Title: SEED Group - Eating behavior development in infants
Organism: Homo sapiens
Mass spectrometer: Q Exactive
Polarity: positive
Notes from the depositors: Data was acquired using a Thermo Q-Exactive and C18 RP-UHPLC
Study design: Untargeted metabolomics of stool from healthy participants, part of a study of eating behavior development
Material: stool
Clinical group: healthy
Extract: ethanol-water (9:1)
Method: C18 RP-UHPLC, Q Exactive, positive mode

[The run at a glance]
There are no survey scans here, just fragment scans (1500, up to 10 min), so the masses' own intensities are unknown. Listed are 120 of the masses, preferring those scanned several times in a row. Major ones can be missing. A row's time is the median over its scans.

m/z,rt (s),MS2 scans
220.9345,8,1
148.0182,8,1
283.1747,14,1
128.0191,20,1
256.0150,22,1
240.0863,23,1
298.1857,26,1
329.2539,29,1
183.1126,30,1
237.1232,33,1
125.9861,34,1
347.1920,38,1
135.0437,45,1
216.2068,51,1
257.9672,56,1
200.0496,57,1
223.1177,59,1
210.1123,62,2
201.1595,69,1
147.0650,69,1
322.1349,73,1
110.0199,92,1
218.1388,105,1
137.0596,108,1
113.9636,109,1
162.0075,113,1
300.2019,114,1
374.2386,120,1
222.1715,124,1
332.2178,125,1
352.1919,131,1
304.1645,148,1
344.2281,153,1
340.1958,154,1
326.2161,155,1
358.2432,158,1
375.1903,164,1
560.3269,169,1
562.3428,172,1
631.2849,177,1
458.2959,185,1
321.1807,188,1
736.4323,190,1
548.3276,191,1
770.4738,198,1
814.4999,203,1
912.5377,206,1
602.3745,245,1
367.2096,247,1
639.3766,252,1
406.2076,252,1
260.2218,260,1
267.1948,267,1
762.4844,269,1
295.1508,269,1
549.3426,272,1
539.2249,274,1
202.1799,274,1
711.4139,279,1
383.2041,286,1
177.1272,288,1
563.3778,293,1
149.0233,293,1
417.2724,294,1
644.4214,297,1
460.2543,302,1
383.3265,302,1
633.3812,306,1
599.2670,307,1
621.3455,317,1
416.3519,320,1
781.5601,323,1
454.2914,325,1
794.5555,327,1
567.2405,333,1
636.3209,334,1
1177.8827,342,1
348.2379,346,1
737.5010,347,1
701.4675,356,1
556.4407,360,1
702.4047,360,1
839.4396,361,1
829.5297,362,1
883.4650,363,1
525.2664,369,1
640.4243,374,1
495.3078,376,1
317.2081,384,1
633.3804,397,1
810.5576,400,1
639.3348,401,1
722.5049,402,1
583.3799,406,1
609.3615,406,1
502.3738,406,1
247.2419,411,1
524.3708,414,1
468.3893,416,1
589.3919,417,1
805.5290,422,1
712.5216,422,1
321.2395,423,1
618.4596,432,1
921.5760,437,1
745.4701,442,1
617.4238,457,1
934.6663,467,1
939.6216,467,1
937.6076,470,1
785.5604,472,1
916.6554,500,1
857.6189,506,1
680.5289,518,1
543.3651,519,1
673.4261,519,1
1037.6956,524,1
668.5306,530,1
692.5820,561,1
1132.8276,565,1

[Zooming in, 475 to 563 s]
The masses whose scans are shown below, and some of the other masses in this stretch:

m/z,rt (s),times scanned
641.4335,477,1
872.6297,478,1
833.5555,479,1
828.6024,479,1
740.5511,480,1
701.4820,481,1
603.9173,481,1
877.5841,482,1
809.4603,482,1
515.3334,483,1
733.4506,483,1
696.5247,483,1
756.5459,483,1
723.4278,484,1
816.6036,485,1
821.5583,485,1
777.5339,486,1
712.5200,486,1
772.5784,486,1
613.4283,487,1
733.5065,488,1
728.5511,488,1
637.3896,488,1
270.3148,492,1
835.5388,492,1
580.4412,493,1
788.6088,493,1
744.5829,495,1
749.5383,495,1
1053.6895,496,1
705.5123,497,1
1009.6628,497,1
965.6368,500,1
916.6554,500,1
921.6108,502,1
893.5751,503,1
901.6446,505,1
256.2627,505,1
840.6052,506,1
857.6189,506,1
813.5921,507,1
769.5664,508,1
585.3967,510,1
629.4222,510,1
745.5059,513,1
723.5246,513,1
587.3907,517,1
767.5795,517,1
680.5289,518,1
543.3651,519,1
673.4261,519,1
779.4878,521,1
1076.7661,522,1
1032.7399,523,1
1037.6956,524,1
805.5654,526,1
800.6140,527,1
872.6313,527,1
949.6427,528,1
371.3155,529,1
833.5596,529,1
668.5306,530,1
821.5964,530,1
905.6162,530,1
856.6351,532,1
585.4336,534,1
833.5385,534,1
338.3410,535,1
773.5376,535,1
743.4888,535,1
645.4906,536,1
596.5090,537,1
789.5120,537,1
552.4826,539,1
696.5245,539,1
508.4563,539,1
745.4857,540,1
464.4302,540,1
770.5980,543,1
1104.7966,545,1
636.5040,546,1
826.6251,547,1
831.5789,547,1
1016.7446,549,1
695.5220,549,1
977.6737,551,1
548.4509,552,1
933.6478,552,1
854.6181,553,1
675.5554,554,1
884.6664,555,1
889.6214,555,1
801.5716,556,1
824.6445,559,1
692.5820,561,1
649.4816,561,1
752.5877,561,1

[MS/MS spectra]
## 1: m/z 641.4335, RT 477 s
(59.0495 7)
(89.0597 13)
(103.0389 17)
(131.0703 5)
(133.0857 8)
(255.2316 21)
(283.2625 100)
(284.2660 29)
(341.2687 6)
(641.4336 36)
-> Small ions: 131.0703 C6H11O3+, 103.0389 C4H7O3+, 89.0597 C4H9O2+, 59.0495 C3H7O+. No formula scored well. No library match.

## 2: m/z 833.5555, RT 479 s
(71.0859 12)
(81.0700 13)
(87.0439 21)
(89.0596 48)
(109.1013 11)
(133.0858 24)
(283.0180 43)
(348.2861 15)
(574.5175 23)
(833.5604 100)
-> Ion formula probably C42H82NaO14+. Another ion of the same compound would help confirm this. (p = 0.60).
Annotated peaks:
- m/z 71.0859 C5H11+
- m/z 81.0700 C6H9+
- m/z 87.0439 C4H7O2+
- m/z 89.0596 C4H9O2+
- m/z 109.1013 C8H13+
- m/z 833.5604 precursor

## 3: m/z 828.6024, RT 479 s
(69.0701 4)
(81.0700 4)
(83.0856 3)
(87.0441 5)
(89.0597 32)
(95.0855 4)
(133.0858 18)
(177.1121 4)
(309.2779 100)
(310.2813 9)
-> Tentatively CCCCCCCCC=CCCCCCCCC(=O)OCCOCCOCCOCCOCCOCCOCCOCCOCCOCCOCCOCCO or a related isomer (C42H82O14, [M+NH4]+). (p = 0.69).
Annotated peaks:
- m/z 87.0441 C4H7O2+
- m/z 89.0597 C4H9O2+
- m/z 177.1121 C8H17O4+
- m/z 309.2779 C20H37O2+

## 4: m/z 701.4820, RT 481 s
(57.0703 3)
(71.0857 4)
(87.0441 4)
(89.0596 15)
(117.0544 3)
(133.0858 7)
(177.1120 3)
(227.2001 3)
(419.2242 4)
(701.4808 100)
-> Tentatively CCCCCCCCC=CCCCCCCCC(=O)OCCOCCOCCOCCOCCOCCOCCOCCOCCO or a related isomer (C36H70O11, [M+Na]+). Another ion of the same compound would help confirm this. (p = 0.53).
Annotated peaks:
- m/z 57.0703 C4H9+
- m/z 71.0857 C5H11+
- m/z 87.0441 C4H7O2+
- m/z 89.0596 C4H9O2+
- m/z 117.0544 C5H9O3+
- m/z 177.1120 C8H17O4+
- m/z 227.2001 C14H27O2+
- m/z 419.2242 C18H36NaO9+
- m/z 701.4808 precursor

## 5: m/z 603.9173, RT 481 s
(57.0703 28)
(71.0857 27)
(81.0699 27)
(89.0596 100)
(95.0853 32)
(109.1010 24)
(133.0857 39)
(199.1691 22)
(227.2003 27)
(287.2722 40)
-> Small ions: 109.1010 C8H13+, 95.0853 C7H11+, 89.0596 C4H9O2+, 81.0699 C6H9+, 71.0857 C5H11+, 57.0703 C4H9+. Commonly read as 89.0596 (polyethylene glycol unit), though other structures fit. No formula scored well. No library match.

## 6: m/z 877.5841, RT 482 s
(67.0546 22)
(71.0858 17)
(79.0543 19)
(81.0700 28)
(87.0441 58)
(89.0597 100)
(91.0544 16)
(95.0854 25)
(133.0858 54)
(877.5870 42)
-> Ion formula probably C44H86NaO15+. Another ion of the same compound would help confirm this. (p = 0.63).
Annotated peaks:
- m/z 67.0546 C5H7+
- m/z 71.0858 C5H11+
- m/z 79.0543 C6H7+
- m/z 81.0700 C6H9+
- m/z 87.0441 C4H7O2+
- m/z 89.0597 C4H9O2+
- m/z 91.0544 C7H7+
- m/z 95.0854 C7H11+
- m/z 877.5870 precursor

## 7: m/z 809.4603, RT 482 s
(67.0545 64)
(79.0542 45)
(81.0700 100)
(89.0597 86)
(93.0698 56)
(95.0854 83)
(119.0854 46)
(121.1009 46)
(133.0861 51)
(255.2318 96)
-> Small ions: 121.1009 C9H13+, 119.0854 C9H11+, 95.0854 C7H11+, 93.0698 C7H9+, 89.0597 C4H9O2+, 81.0700 C6H9+, 79.0542 C6H7+, 67.0545 C5H7+. Commonly read as 89.0597 (polyethylene glycol unit), though other structures fit. No formula scored well. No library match.

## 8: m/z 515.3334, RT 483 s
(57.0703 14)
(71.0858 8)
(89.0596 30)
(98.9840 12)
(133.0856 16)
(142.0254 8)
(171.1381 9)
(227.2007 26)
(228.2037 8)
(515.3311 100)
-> Small ions: 171.1381 C10H19O2+, 89.0596 C4H9O2+, 71.0858 C5H11+, 57.0703 C4H9+. Commonly read as 89.0596 (polyethylene glycol unit), though other structures fit. Candidate ion formulas, none certain: C29H48NaO6+ 0.17. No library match.

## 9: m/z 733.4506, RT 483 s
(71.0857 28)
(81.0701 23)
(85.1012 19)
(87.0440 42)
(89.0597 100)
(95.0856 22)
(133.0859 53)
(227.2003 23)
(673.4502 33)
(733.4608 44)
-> Ion formula probably C36H70KO12+. Another ion of the same compound would help confirm this. (p = 0.70).
Annotated peaks:
- m/z 71.0857 C5H11+
- m/z 81.0701 C6H9+
- m/z 85.1012 C6H13+
- m/z 87.0440 C4H7O2+
- m/z 89.0597 C4H9O2+
- m/z 95.0856 C7H11+
- m/z 227.2003 C14H27O2+

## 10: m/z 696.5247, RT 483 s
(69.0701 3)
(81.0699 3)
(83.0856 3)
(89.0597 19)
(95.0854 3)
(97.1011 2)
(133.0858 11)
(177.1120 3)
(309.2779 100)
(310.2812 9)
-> Appears at about the same time as scan 4, and the two masses fit one molecule, C36H70O11, as [M+Na]+ there and [M+NH4]+ here. Tentatively CCCCCCCCC=CCCCCCCCC(=O)OCCOCCOCCOCCOCCOCCOCCOCCOCCO or a related isomer (C36H70O11, [M+NH4]+). (p = 0.65). Class: Fatty Acyls.
Annotated peaks:
- m/z 89.0597 C4H9O2+
- m/z 309.2779 C20H37O2+

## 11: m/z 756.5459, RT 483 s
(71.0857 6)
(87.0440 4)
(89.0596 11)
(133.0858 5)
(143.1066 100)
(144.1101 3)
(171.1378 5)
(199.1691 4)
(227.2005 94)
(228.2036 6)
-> Likely CCCCCCCCCCCC(=O)OCCOCCOCCOCCOCCOCCOCCOCCOCCOCCOC(=O)CCCCC or a close isomer (C38H74O13, [M+NH4]+). (p = 0.73). Class: Glycerolipids.
Annotated peaks:
- m/z 71.0857 C5H11+
- m/z 89.0596 C4H9O2+
- m/z 143.1066 C8H15O2+
- m/z 171.1378 C10H19O2+
- m/z 227.2005 C14H27O2+

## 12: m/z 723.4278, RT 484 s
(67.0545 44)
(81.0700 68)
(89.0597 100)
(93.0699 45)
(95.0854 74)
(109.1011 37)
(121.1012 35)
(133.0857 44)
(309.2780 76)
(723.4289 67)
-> Ion formula probably C39H63O12+. This scan alone may not settle the call. (p = 0.67).
Annotated peaks:
- m/z 67.0545 C5H7+
- m/z 81.0700 C6H9+
- m/z 89.0597 C4H9O2+
- m/z 93.0699 C7H9+
- m/z 95.0854 C7H11+
- m/z 109.1011 C8H13+
- m/z 121.1012 C9H13+
- m/z 309.2780 C20H37O2+
- m/z 723.4289 precursor

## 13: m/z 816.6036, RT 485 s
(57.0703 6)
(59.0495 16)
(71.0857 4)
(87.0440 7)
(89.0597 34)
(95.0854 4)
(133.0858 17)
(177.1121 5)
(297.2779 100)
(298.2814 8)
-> Ion C41H86NO14+, likely [M+NH4]+ of C41H82O14; structure open. (p = 0.84).
Annotated peaks:
- m/z 57.0703 C4H9+
- m/z 59.0495 C3H7O+
- m/z 87.0440 C4H7O2+
- m/z 89.0597 C4H9O2+
- m/z 177.1121 C8H17O4+
- m/z 297.2779 C19H37O2+
Chance of each structure for C41H82O14 [M+NH4]+:
- 0.13 CCCCCCCCCCCCCCCCC(=O)OCCOCCOCCOCCOCCOCCOCCOCCOCCOCCOCCOCCO (in silico)
- 0.87 other

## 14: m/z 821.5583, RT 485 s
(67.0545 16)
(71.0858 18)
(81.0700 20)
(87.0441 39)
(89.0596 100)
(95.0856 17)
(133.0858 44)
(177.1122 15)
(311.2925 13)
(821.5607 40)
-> Comes out with scan 13, and together they fit one molecule, C41H82O14, as [M+NH4]+ there and [M+Na]+ here. The ion is then C41H82NaO14+.
Annotated peaks:
- m/z 67.0545 C5H7+
- m/z 71.0858 C5H11+
- m/z 81.0700 C6H9+
- m/z 87.0441 C4H7O2+
- m/z 89.0596 C4H9O2+
- m/z 95.0856 C7H11+
- m/z 177.1122 C8H17O4+
- m/z 821.5607 precursor

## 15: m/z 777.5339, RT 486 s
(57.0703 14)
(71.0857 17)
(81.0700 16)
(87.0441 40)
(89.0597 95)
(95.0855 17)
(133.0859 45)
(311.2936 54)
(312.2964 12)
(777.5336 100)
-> Ion C39H78NaO13+, likely [M+Na]+ of C39H78O13; structure open. Another ion of the same compound would help confirm this. (p = 0.78).
Annotated peaks:
- m/z 57.0703 C4H9+
- m/z 71.0857 C5H11+
- m/z 81.0700 C6H9+
- m/z 87.0441 C4H7O2+
- m/z 89.0597 C4H9O2+
- m/z 95.0855 C7H11+
- m/z 311.2936 C20H39O2+
- m/z 777.5336 precursor

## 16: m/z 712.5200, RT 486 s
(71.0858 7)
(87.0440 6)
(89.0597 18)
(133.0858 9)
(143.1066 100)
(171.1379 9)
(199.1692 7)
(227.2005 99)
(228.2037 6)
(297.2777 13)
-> Likely CCCCCCCCCCCC(=O)OCCOCCOCCOCCOCCOCCOCCOCCOCCOC(=O)CCCCC or a close isomer (C36H70O12, [M+NH4]+). (p = 0.72).
Annotated peaks:
- m/z 71.0858 C5H11+
- m/z 87.0440 C4H7O2+
- m/z 89.0597 C4H9O2+
- m/z 143.1066 C8H15O2+
- m/z 171.1379 C10H19O2+
- m/z 199.1692 C12H23O2+
- m/z 227.2005 C14H27O2+
- m/z 297.2777 C19H37O2+

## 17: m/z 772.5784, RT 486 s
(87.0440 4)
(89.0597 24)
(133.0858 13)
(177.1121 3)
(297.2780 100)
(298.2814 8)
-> Comes out with scan 15, and together they fit one molecule, C39H78O13, as [M+Na]+ there and [M+NH4]+ here. That would make the ion C39H82NO13+.
Annotated peaks:
- m/z 89.0597 C4H9O2+
- m/z 297.2780 C19H37O2+
Chance of each structure for C39H78O13 [M+NH4]+:
- 0.19 CCCCCCCCCCCCCCCCC(=O)OCCOCCOCCOCCOCCOCCOCCOCCOCCOCCOCCO (in silico)
- 0.81 other

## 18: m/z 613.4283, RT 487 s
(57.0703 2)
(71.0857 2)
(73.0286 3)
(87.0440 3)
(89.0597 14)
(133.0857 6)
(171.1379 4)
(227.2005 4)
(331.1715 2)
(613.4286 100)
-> Ion formula probably C32H62NaO9+. Another ion of the same compound would help confirm this. (p = 0.70).
Annotated peaks:
- m/z 57.0703 C4H9+
- m/z 71.0857 C5H11+
- m/z 73.0286 C3H5O2+
- m/z 87.0440 C4H7O2+
- m/z 171.1379 C10H19O2+
- m/z 227.2005 C14H27O2+
- m/z 331.1715 C14H28NaO7+
- m/z 613.4286 precursor

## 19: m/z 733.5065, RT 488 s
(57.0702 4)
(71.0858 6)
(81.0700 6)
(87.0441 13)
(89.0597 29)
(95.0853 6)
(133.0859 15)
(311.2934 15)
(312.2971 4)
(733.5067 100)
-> Ion C37H74NaO12+, likely [M+Na]+ of C37H74O12; structure open. Another ion of the same compound would help confirm this. (p = 0.81).
Annotated peaks:
- m/z 57.0702 C4H9+
- m/z 71.0858 C5H11+
- m/z 81.0700 C6H9+
- m/z 87.0441 C4H7O2+
- m/z 89.0597 C4H9O2+
- m/z 95.0853 C7H11+
- m/z 311.2934 C20H39O2+
- m/z 733.5067 precursor

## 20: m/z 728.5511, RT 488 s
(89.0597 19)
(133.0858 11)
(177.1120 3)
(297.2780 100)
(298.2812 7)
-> Appears at about the same time as scan 19, and together they fit one molecule, C37H74O12, as [M+Na]+ there and [M+NH4]+ here. That would make the ion C37H78NO12+.
Annotated peaks:
- m/z 89.0597 C4H9O2+
- m/z 297.2780 C19H37O2+
Chance of each structure for C37H74O12 [M+NH4]+:
- 0.19 CCCCCCCCCCCCCCCCC(=O)OCCOCCOCCOCCOCCOCCOCCOCCOCCOCCO (in silico)
- 0.81 other

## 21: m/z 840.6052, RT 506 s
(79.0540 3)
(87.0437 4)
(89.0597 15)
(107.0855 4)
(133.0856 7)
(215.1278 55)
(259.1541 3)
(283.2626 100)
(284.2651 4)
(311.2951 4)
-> Ion C43H86NO14+, likely [M+NH4]+ of C43H82O14; structure open. (p = 0.81).
Annotated peaks:
- m/z 89.0597 C4H9O2+
- m/z 215.1278 C11H19O4+
- m/z 283.2626 C18H35O2+
- m/z 311.2951 C20H39O2+
Chance of each structure for C43H82O14 [M+NH4]+:
- 0.17 CCCCCCCCCCCCCCCC(=O)OCCOCCOCCOCCOCCOCCOCCOCCOCCOC(=O)CCCCCCCC(=O)O (in silico)
- 0.83 other

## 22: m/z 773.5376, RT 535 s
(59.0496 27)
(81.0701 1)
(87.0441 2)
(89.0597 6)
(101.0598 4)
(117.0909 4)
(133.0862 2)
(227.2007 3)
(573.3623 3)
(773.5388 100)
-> Tentatively CCCCCCCCCCCC(=O)OCCOCCOCCOCCOCCOCCOCCOCCOCCOC(=O)CCCCCCCCC or a related isomer (C40H78O12, [M+Na]+). (p = 0.52).
Annotated peaks:
- m/z 59.0496 C3H7O+
- m/z 81.0701 C6H9+
- m/z 87.0441 C4H7O2+
- m/z 89.0597 C4H9O2+
- m/z 101.0598 C5H9O2+
- m/z 117.0909 C6H13O2+
- m/z 227.2007 C14H27O2+
- m/z 573.3623 C28H54NaO10+
- m/z 773.5388 precursor

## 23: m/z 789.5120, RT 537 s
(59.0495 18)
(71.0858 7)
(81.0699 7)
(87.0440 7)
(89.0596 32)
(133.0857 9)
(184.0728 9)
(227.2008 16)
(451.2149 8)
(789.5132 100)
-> Comes out with scan 22, and together they fit one molecule, C40H78O12, as [M+Na]+ there and [M+K]+ here. Tentatively CCCCCCCCCCCC(=O)OCCOCCOCCOCCOCCOCCOCCOCCOCCOC(=O)CCCCCCCCC or a related isomer (C40H78O12, [M+K]+). Another ion of the same compound would help confirm this. (p = 0.50).
Annotated peaks:
- m/z 59.0495 C3H7O+
- m/z 71.0858 C5H11+
- m/z 81.0699 C6H9+
- m/z 87.0440 C4H7O2+
- m/z 89.0596 C4H9O2+
- m/z 227.2008 C14H27O2+
- m/z 451.2149 C20H35O11+
- m/z 789.5132 precursor

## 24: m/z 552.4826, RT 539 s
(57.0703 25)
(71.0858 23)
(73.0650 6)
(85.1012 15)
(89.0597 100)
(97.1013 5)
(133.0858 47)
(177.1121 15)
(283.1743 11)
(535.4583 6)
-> Tentatively CCCCCCCCCCCCCCCCCCOCCOCCOCCOCCOCCOCCO or a related isomer (C30H62O7, [M+NH4]+). (p = 0.67). Class: Organooxygen compounds.
Annotated peaks:
- m/z 57.0703 C4H9+
- m/z 71.0858 C5H11+
- m/z 73.0650 C4H9O+
- m/z 85.1012 C6H13+
- m/z 97.1013 C7H13+
- m/z 283.1743 C12H27O7+
- m/z 535.4583 C30H63O7+

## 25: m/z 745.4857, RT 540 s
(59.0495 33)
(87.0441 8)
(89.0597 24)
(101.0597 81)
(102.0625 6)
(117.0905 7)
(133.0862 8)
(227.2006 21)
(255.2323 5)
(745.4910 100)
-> Small ions: 101.0597 C5H9O2+, 89.0597 C4H9O2+, 87.0441 C4H7O2+, 59.0495 C3H7O+. Commonly read as 89.0597 (polyethylene glycol unit), though other structures fit. Candidate ion formulas, none certain: C43H69O10+ 0.26; C41H70NaO10+ 0.18. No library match.

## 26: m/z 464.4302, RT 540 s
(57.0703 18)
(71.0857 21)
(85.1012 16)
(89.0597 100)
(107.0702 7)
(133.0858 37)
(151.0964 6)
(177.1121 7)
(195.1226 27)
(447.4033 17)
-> Tentatively 2-[2-[2-(2-octadecoxyethoxy)ethoxy]ethoxy]ethanol, CCCCCCCCCCCCCCCCCCOCCOCCOCCOCCO or a related isomer (C26H54O5, [M+NH4]+). (p = 0.68). Class: Organooxygen compounds.
Annotated peaks:
- m/z 57.0703 C4H9+
- m/z 71.0857 C5H11+
- m/z 85.1012 C6H13+
- m/z 107.0702 C4H11O3+
- m/z 151.0964 C6H15O4+
- m/z 195.1226 C8H19O5+
- m/z 447.4033 C26H55O5+

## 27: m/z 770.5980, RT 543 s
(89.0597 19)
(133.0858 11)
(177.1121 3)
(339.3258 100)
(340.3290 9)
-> Ion C40H84NO12+, likely [M+NH4]+ of C40H80O12; structure open. (p = 0.85).
Annotated peaks:
- m/z 89.0597 C4H9O2+
- m/z 339.3258 C22H43O2+
Chance of each structure for C40H80O12 [M+NH4]+:
- 0.14 CCCCCCCCCCCCCCCCCCCC(=O)OCCOCCOCCOCCOCCOCCOCCOCCOCCOCCO (in silico)
- 0.03 CCCCCCCCC=CCCCCCCCCOCCOCCOCCOCCOCCOCCOCCOCCOCCOCCOCCO (in silico)
- 0.83 other

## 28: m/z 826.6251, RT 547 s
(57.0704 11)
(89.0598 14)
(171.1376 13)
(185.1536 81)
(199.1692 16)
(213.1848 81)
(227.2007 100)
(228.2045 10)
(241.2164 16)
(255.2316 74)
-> Small ions: 89.0598 C4H9O2+, 57.0704 C4H9+. No formula scored well. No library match.

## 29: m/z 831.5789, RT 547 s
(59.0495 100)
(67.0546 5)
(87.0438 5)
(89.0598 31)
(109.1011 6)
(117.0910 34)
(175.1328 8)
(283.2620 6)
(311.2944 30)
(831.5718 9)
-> Small ions: 109.1011 C8H13+, 89.0598 C4H9O2+, 87.0438 C4H7O2+, 67.0546 C5H7+, 59.0495 C3H7O+. Commonly read as 89.0598 (polyethylene glycol unit), though other structures fit. No formula scored well. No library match.

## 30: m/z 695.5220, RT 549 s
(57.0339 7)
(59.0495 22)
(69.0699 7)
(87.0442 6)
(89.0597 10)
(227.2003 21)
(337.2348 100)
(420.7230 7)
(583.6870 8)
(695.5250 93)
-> Ion C42H72NaO6+, likely [M+Na]+ of C42H72O6; structure open. (p = 0.80). Class: Steroids and steroid derivatives.
Annotated peaks:
- m/z 57.0339 C3H5O+
- m/z 59.0495 C3H7O+
- m/z 69.0699 C5H9+
- m/z 87.0442 C4H7O2+
- m/z 227.2003 C14H27O2+
- m/z 337.2348 C18H34NaO4+
- m/z 695.5250 precursor
Chance of each structure for C42H72O6 [M+Na]+:
- 0.12 CC(CCC(=O)O)C1CCC2C3CCC4CC(OC(=O)CCCCCCCCCCCCCCCCC(=O)O)CCC4(C)C3CCC12C (in silico)
- 0.88 other

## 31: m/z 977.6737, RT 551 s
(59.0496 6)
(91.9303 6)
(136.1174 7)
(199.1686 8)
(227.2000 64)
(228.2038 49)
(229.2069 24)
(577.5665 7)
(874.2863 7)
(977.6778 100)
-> Tentatively CCCCCCCCCCCC(=O)OCCOCCOCCOCCOCCOCCOCCOCCOCCOCCOCCOCCOCCOC(=O)CCCCCCCCCCC or a related isomer (C50H98O16, [M+Na]+).

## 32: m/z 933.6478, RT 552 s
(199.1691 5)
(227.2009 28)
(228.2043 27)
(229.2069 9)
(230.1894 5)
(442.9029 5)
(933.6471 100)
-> Ion formula probably C48H94NaO15+. This scan alone may not settle the call.

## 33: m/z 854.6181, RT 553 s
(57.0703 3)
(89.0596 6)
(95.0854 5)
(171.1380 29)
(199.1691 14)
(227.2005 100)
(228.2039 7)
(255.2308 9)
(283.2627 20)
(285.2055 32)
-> Ion formula probably C44H88NO14+. (p = 0.68).
Annotated peaks:
- m/z 89.0596 C4H9O2+
- m/z 95.0854 C7H11+
- m/z 171.1380 C10H19O2+
- m/z 199.1691 C12H23O2+
- m/z 227.2005 C14H27O2+
- m/z 255.2308 C16H31O2+
- m/z 283.2627 C18H35O2+
- m/z 285.2055 C16H29O4+

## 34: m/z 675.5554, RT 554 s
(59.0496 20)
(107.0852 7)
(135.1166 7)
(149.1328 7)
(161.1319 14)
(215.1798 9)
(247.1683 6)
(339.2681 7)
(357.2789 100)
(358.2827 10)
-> Ion C42H75O6+, likely [M+H]+ of C42H74O6; structure open. (p = 0.83). Class: Steroids and steroid derivatives. This scan alone may not settle the call.
Annotated peaks:
- m/z 59.0496 C3H7O+
- m/z 107.0852 C8H11+
- m/z 135.1166 C10H15+
- m/z 149.1328 C11H17+
- m/z 161.1319 C12H17+
- m/z 215.1798 C16H23+
- m/z 247.1683 C16H23O2+
- m/z 339.2681 C24H35O+
- m/z 357.2789 C24H37O2+
Chance of each structure for C42H74O6 [M+H]+:
- 0.07 CCCCCCC(O)CCCCCCCCCCC(=O)OC1CCC2(C)C(CCC3C2CC(O)C2(C)C(C(C)CCC(=O)O)CCC32)C1 (in silico)
- 0.05 CCCCCCC(O)CCCCCCCCCCC(=O)OC1CCC2(C)C(C1)CC(O)C1C2CCC2(C)C(C(C)CCC(=O)O)CCC12 (in silico)
- 0.88 other

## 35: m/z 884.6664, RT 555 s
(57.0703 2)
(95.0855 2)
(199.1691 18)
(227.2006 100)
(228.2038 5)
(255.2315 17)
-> Ion C46H94NO14+, likely [M+NH4]+ of C46H90O14; structure open. (p = 0.95).
Annotated peaks:
- m/z 199.1691 C12H23O2+
- m/z 227.2006 C14H27O2+
- m/z 255.2315 C16H31O2+

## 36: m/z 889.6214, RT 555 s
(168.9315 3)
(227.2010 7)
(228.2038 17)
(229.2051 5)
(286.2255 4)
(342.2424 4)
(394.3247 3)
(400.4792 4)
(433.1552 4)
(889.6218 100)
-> Comes out with scan 35, and the two masses fit one molecule, C46H90O14, as [M+NH4]+ there and [M+Na]+ here. That would make the ion C46H90NaO14+.

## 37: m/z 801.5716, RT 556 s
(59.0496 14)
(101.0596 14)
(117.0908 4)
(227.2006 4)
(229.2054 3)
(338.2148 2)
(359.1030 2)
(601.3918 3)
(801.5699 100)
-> Ion formula probably C42H82NaO12+. Another ion of the same compound would help confirm this. (p = 0.61).
Annotated peaks:
- m/z 59.0496 C3H7O+
- m/z 101.0596 C5H9O2+
- m/z 117.0908 C6H13O2+
- m/z 227.2006 C14H27O2+
- m/z 601.3918 C30H58NaO10+
- m/z 801.5699 precursor

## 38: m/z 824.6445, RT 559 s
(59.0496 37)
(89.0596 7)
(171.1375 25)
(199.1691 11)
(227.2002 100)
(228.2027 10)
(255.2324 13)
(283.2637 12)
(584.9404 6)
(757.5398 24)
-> Ion C44H90NO12+, likely [M+NH4]+ of C44H86O12; structure open. (p = 0.73).
Annotated peaks:
- m/z 59.0496 C3H7O+
- m/z 171.1375 C10H19O2+
- m/z 199.1691 C12H23O2+
- m/z 227.2002 C14H27O2+
- m/z 255.2324 C16H31O2+
- m/z 283.2637 C18H35O2+
Chance of each structure for C44H86O12 [M+NH4]+:
- 0.19 CCCCCCCCCCCCCC(=O)OCCOCCOCCOCCOCCOCCOCCOCCOCCOC(=O)CCCCCCCCCCC (in silico)
- 0.81 other

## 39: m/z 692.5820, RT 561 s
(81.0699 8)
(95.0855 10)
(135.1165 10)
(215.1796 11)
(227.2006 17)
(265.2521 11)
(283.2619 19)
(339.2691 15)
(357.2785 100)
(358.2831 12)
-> Ion C42H78NO6+, likely [M+NH4]+ of C42H74O6; structure open. (p = 0.76).
Annotated peaks:
- m/z 81.0699 C6H9+
- m/z 95.0855 C7H11+
- m/z 135.1165 C10H15+
- m/z 215.1796 C16H23+
- m/z 227.2006 C14H27O2+
- m/z 265.2521 C18H33O+
- m/z 283.2619 C18H35O2+
- m/z 339.2691 C24H35O+
- m/z 357.2785 C24H37O2+
Chance of each structure for C42H74O6 [M+NH4]+:
- 0.07 CCCCCCCCCCCCCCCCCC(=O)OC1CCC2(C)C(C1)CC(O)C1C2CC(O)C2(C)C(C(C)CCC(=O)O)CCC12
- 0.04 CCCCCCC(O)CCCCCCCCCCC(=O)OC1CCC2(C)C(CCC3C2CC(O)C2(C)C(C(C)CCC(=O)O)CCC32)C1 (in silico)
- 0.04 CCCCCCC(O)CCCCCCCCCCC(=O)OC1CCC2(C)C(C1)CC(O)C1C2CCC2(C)C(C(C)CCC(=O)O)CCC12 (in silico)
- 0.85 other

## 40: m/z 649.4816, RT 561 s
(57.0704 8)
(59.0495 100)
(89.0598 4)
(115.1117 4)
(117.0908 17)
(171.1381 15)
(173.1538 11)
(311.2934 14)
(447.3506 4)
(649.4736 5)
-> Candidate ion formulas, none certain: C42H65O5+ 0.70. Under C42H65O5+: peaks explained: 311.2934 C20H39O2+, 173.1538 C10H21O2+, 171.1381 C10H19O2+, 117.0908 C6H13O2+, 115.1117 C7H15O+, 59.0495 C3H7O+, 57.0704 C4H9+. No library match.

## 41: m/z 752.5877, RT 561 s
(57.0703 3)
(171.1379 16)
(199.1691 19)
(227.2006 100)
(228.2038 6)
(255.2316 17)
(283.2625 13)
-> Tentatively CCCCCCCCCCCC(=O)OCCOCCOCCOCCOCCOCCOCCOCCOC(=O)CCCCCCCCCCC or a related isomer (C40H78O11, [M+NH4]+). (p = 0.52). Class: Glycerolipids.
Annotated peaks:
- m/z 171.1379 C10H19O2+
- m/z 199.1691 C12H23O2+
- m/z 227.2006 C14H27O2+
- m/z 255.2316 C16H31O2+
- m/z 283.2625 C18H35O2+

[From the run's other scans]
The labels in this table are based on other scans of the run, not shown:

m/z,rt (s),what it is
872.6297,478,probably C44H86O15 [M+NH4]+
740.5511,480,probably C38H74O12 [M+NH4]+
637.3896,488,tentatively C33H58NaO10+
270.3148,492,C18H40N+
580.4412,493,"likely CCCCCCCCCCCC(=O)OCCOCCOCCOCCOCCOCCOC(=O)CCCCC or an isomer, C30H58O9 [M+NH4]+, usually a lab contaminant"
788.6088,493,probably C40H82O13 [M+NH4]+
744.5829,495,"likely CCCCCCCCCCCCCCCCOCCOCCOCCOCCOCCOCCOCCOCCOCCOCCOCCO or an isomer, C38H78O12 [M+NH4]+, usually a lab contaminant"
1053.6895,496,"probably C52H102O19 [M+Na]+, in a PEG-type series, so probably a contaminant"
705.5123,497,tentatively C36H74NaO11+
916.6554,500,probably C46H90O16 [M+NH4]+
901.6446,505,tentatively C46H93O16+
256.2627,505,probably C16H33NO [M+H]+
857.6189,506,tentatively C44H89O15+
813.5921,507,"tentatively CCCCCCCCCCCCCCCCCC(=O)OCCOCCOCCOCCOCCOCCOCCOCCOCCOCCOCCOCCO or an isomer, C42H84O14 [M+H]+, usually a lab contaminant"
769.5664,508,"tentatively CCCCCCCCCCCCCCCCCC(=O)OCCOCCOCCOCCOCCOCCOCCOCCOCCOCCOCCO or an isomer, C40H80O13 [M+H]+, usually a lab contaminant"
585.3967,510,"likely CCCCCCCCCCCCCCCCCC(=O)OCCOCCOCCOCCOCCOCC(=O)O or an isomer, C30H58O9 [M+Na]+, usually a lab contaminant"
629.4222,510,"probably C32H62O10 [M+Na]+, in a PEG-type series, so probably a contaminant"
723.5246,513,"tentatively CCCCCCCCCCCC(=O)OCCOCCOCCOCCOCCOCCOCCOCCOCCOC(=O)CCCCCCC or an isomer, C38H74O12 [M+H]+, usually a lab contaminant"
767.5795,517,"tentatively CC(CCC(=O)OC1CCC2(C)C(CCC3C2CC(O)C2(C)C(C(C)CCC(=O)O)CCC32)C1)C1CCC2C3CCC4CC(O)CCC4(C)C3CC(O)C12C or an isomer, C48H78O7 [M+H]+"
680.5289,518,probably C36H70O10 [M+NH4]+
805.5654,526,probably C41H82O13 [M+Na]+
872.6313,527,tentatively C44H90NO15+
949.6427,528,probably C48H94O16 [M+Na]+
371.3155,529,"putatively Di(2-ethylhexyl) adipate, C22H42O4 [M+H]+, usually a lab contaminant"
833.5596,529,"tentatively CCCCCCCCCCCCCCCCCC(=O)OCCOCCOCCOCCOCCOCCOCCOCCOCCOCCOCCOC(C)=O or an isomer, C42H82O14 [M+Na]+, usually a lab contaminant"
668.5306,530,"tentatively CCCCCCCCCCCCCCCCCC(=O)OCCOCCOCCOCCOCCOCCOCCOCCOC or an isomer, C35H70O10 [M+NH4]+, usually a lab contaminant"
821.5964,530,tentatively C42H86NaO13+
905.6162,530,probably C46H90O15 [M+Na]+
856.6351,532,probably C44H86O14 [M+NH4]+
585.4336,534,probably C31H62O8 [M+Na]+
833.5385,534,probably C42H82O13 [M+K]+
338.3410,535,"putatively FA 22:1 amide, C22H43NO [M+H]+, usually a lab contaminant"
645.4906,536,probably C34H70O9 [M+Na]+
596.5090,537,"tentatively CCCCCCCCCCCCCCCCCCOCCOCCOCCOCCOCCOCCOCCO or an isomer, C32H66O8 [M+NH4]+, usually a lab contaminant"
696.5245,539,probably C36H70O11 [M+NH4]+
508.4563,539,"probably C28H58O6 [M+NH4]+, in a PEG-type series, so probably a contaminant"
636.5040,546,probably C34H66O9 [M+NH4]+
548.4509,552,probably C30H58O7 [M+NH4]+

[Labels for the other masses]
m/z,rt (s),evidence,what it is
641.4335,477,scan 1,no label
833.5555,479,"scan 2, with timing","probably [M+Na]+ of the molecule that gives 828.6024 (C42H82O14), usually a lab contaminant"
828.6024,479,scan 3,"tentatively CCCCCCCCC=CCCCCCCCC(=O)OCCOCCOCCOCCOCCOCCOCCOCCOCCOCCOCCOCCO or an isomer, C42H82O14 [M+NH4]+, usually a lab contaminant"
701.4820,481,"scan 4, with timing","probably [M+Na]+ of the molecule that gives 696.5247 (C36H70O11), usually a lab contaminant"
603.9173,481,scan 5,no label
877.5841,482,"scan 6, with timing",probably [M+Na]+ of the molecule that gives 872.6297 (C44H86O15)
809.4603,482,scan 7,no label
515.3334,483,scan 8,no label
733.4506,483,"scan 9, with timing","probably [M+K]+ of the molecule that gives 712.5200 (C36H70O12), usually a lab contaminant"
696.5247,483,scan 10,"tentatively CCCCCCCCC=CCCCCCCCC(=O)OCCOCCOCCOCCOCCOCCOCCOCCOCCO or an isomer, C36H70O11 [M+NH4]+, usually a lab contaminant"
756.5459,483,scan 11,"likely CCCCCCCCCCCC(=O)OCCOCCOCCOCCOCCOCCOCCOCCOCCOCCOC(=O)CCCCC or an isomer, C38H74O13 [M+NH4]+, usually a lab contaminant"
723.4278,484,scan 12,tentatively C39H63O12+
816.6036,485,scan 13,probably C41H82O14 [M+NH4]+
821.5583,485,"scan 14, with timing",probably [M+Na]+ of the molecule that gives 816.6036 (C41H82O14)
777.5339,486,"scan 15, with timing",probably [M+Na]+ of the molecule that gives 772.5784 (C39H78O13)
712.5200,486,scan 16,"likely CCCCCCCCCCCC(=O)OCCOCCOCCOCCOCCOCCOCCOCCOCCOC(=O)CCCCC or an isomer, C36H70O12 [M+NH4]+, usually a lab contaminant"
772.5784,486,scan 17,probably C39H78O13 [M+NH4]+
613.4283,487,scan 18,tentatively C32H62NaO9+
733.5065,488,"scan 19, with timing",probably [M+Na]+ of the molecule that gives 728.5511 (C37H74O12)
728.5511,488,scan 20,probably C37H74O12 [M+NH4]+
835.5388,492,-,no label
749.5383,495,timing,"probably [M+Na]+ of the molecule that gives 744.5829 (C38H78O12), usually a lab contaminant"
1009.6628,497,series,"probably a PEG-type polymer or detergent, one of a series 44.026 Da apart in neutral mass"
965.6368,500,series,"probably a PEG-type polymer or detergent, one of a series 44.026 Da apart in neutral mass"
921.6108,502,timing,probably [M+Na]+ of the molecule that gives 916.6554 (C46H90O16)
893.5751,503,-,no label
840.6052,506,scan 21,probably C43H82O14 [M+NH4]+
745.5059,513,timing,"probably [M+Na]+ of the molecule that gives 723.5246 (C38H74O12), usually a lab contaminant"
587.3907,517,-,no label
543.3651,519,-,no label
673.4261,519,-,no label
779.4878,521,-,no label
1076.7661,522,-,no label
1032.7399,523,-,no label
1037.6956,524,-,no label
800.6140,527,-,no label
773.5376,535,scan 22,"tentatively CCCCCCCCCCCC(=O)OCCOCCOCCOCCOCCOCCOCCOCCOCCOC(=O)CCCCCCCCC or an isomer, C40H78O12 [M+Na]+, usually a lab contaminant"
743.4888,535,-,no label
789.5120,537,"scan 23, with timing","probably [M+K]+ of the molecule that gives 773.5376 (C40H78O12), usually a lab contaminant"
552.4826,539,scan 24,"tentatively CCCCCCCCCCCCCCCCCCOCCOCCOCCOCCOCCOCCO or an isomer, C30H62O7 [M+NH4]+, usually a lab contaminant"
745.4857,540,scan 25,no label
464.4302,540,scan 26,"tentatively 2-[2-[2-(2-octadecoxyethoxy)ethoxy]ethoxy]ethanol or an isomer, C26H54O5 [M+NH4]+, usually a lab contaminant"
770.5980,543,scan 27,probably C40H80O12 [M+NH4]+
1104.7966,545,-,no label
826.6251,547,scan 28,no label
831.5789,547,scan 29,no label
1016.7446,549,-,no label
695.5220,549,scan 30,probably C42H72O6 [M+Na]+
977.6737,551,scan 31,"tentatively CCCCCCCCCCCC(=O)OCCOCCOCCOCCOCCOCCOCCOCCOCCOCCOCCOCCOCCOC(=O)CCCCCCCCCCC or an isomer, C50H98O16 [M+Na]+, usually a lab contaminant"
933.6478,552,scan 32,tentatively C48H94NaO15+
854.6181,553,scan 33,tentatively C44H88NO14+
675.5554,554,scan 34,probably C42H74O6 [M+H]+
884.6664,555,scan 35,probably C46H90O14 [M+NH4]+
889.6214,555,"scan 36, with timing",probably [M+Na]+ of the molecule that gives 884.6664 (C46H90O14)
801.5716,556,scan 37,tentatively C42H82NaO12+
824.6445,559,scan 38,probably C44H86O12 [M+NH4]+
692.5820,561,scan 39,probably C42H74O6 [M+NH4]+
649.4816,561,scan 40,no label
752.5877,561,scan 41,"tentatively CCCCCCCCCCCC(=O)OCCOCCOCCOCCOCCOCCOCCOCCOC(=O)CCCCCCCCCCC or an isomer, C40H78O11 [M+NH4]+, usually a lab contaminant"

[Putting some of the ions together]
- At 478 s, 2 masses probably come from one molecule, C44H86O15: 872.6297 [M+NH4]+ and 877.5841 [M+Na]+.
- At 479 s, 2 masses probably come from one molecule, tentatively CCCCCCCCC=CCCCCCCCC(=O)OCCOCCOCCOCCOCCOCCOCCOCCOCCOCCOCCOCCO or an isomer (C42H82O14), usually a lab contaminant: 828.6024 [M+NH4]+ and 833.5555 [M+Na]+.
- At 483 s, 2 masses probably come from one molecule, tentatively CCCCCCCCC=CCCCCCCCC(=O)OCCOCCOCCOCCOCCOCCOCCOCCOCCO or an isomer (C36H70O11), usually a lab contaminant: 696.5247 [M+NH4]+ and 701.4820 [M+Na]+.
- At 485 s, 2 masses probably come from one molecule, C41H82O14: 816.6036 [M+NH4]+ and 821.5583 [M+Na]+.
- At 486 s, 2 masses probably come from one molecule, likely CCCCCCCCCCCC(=O)OCCOCCOCCOCCOCCOCCOCCOCCOCCOC(=O)CCCCC or an isomer (C36H70O12), usually a lab contaminant: 712.5200 [M+NH4]+ and 733.4506 [M+K]+.
- At 486 s, 2 masses probably come from one molecule, C39H78O13: 772.5784 [M+NH4]+ and 777.5339 [M+Na]+.
- At 488 s, 2 masses probably come from one molecule, C37H74O12: 728.5511 [M+NH4]+ and 733.5065 [M+Na]+.
- At 495 s, 2 masses probably come from one molecule, likely CCCCCCCCCCCCCCCCOCCOCCOCCOCCOCCOCCOCCOCCOCCOCCOCCO or an isomer (C38H78O12), usually a lab contaminant: 744.5829 [M+NH4]+ and 749.5383 [M+Na]+.
- At 500 s, 2 masses probably come from one molecule, C46H90O16: 916.6554 [M+NH4]+ and 921.6108 [M+Na]+.
- At 513 s, 2 masses probably come from one molecule, tentatively CCCCCCCCCCCC(=O)OCCOCCOCCOCCOCCOCCOCCOCCOCCOC(=O)CCCCCCC or an isomer (C38H74O12), usually a lab contaminant: 723.5246 [M+H]+ and 745.5059 [M+Na]+.
- At 535 s, 2 masses probably come from one molecule, tentatively CCCCCCCCCCCC(=O)OCCOCCOCCOCCOCCOCCOCCOCCOCCOC(=O)CCCCCCCCC or an isomer (C40H78O12), usually a lab contaminant: 773.5376 [M+Na]+ and 789.5120 [M+K]+.
- At 555 s, 2 masses probably come from one molecule, C46H90O14: 884.6664 [M+NH4]+ and 889.6214 [M+Na]+.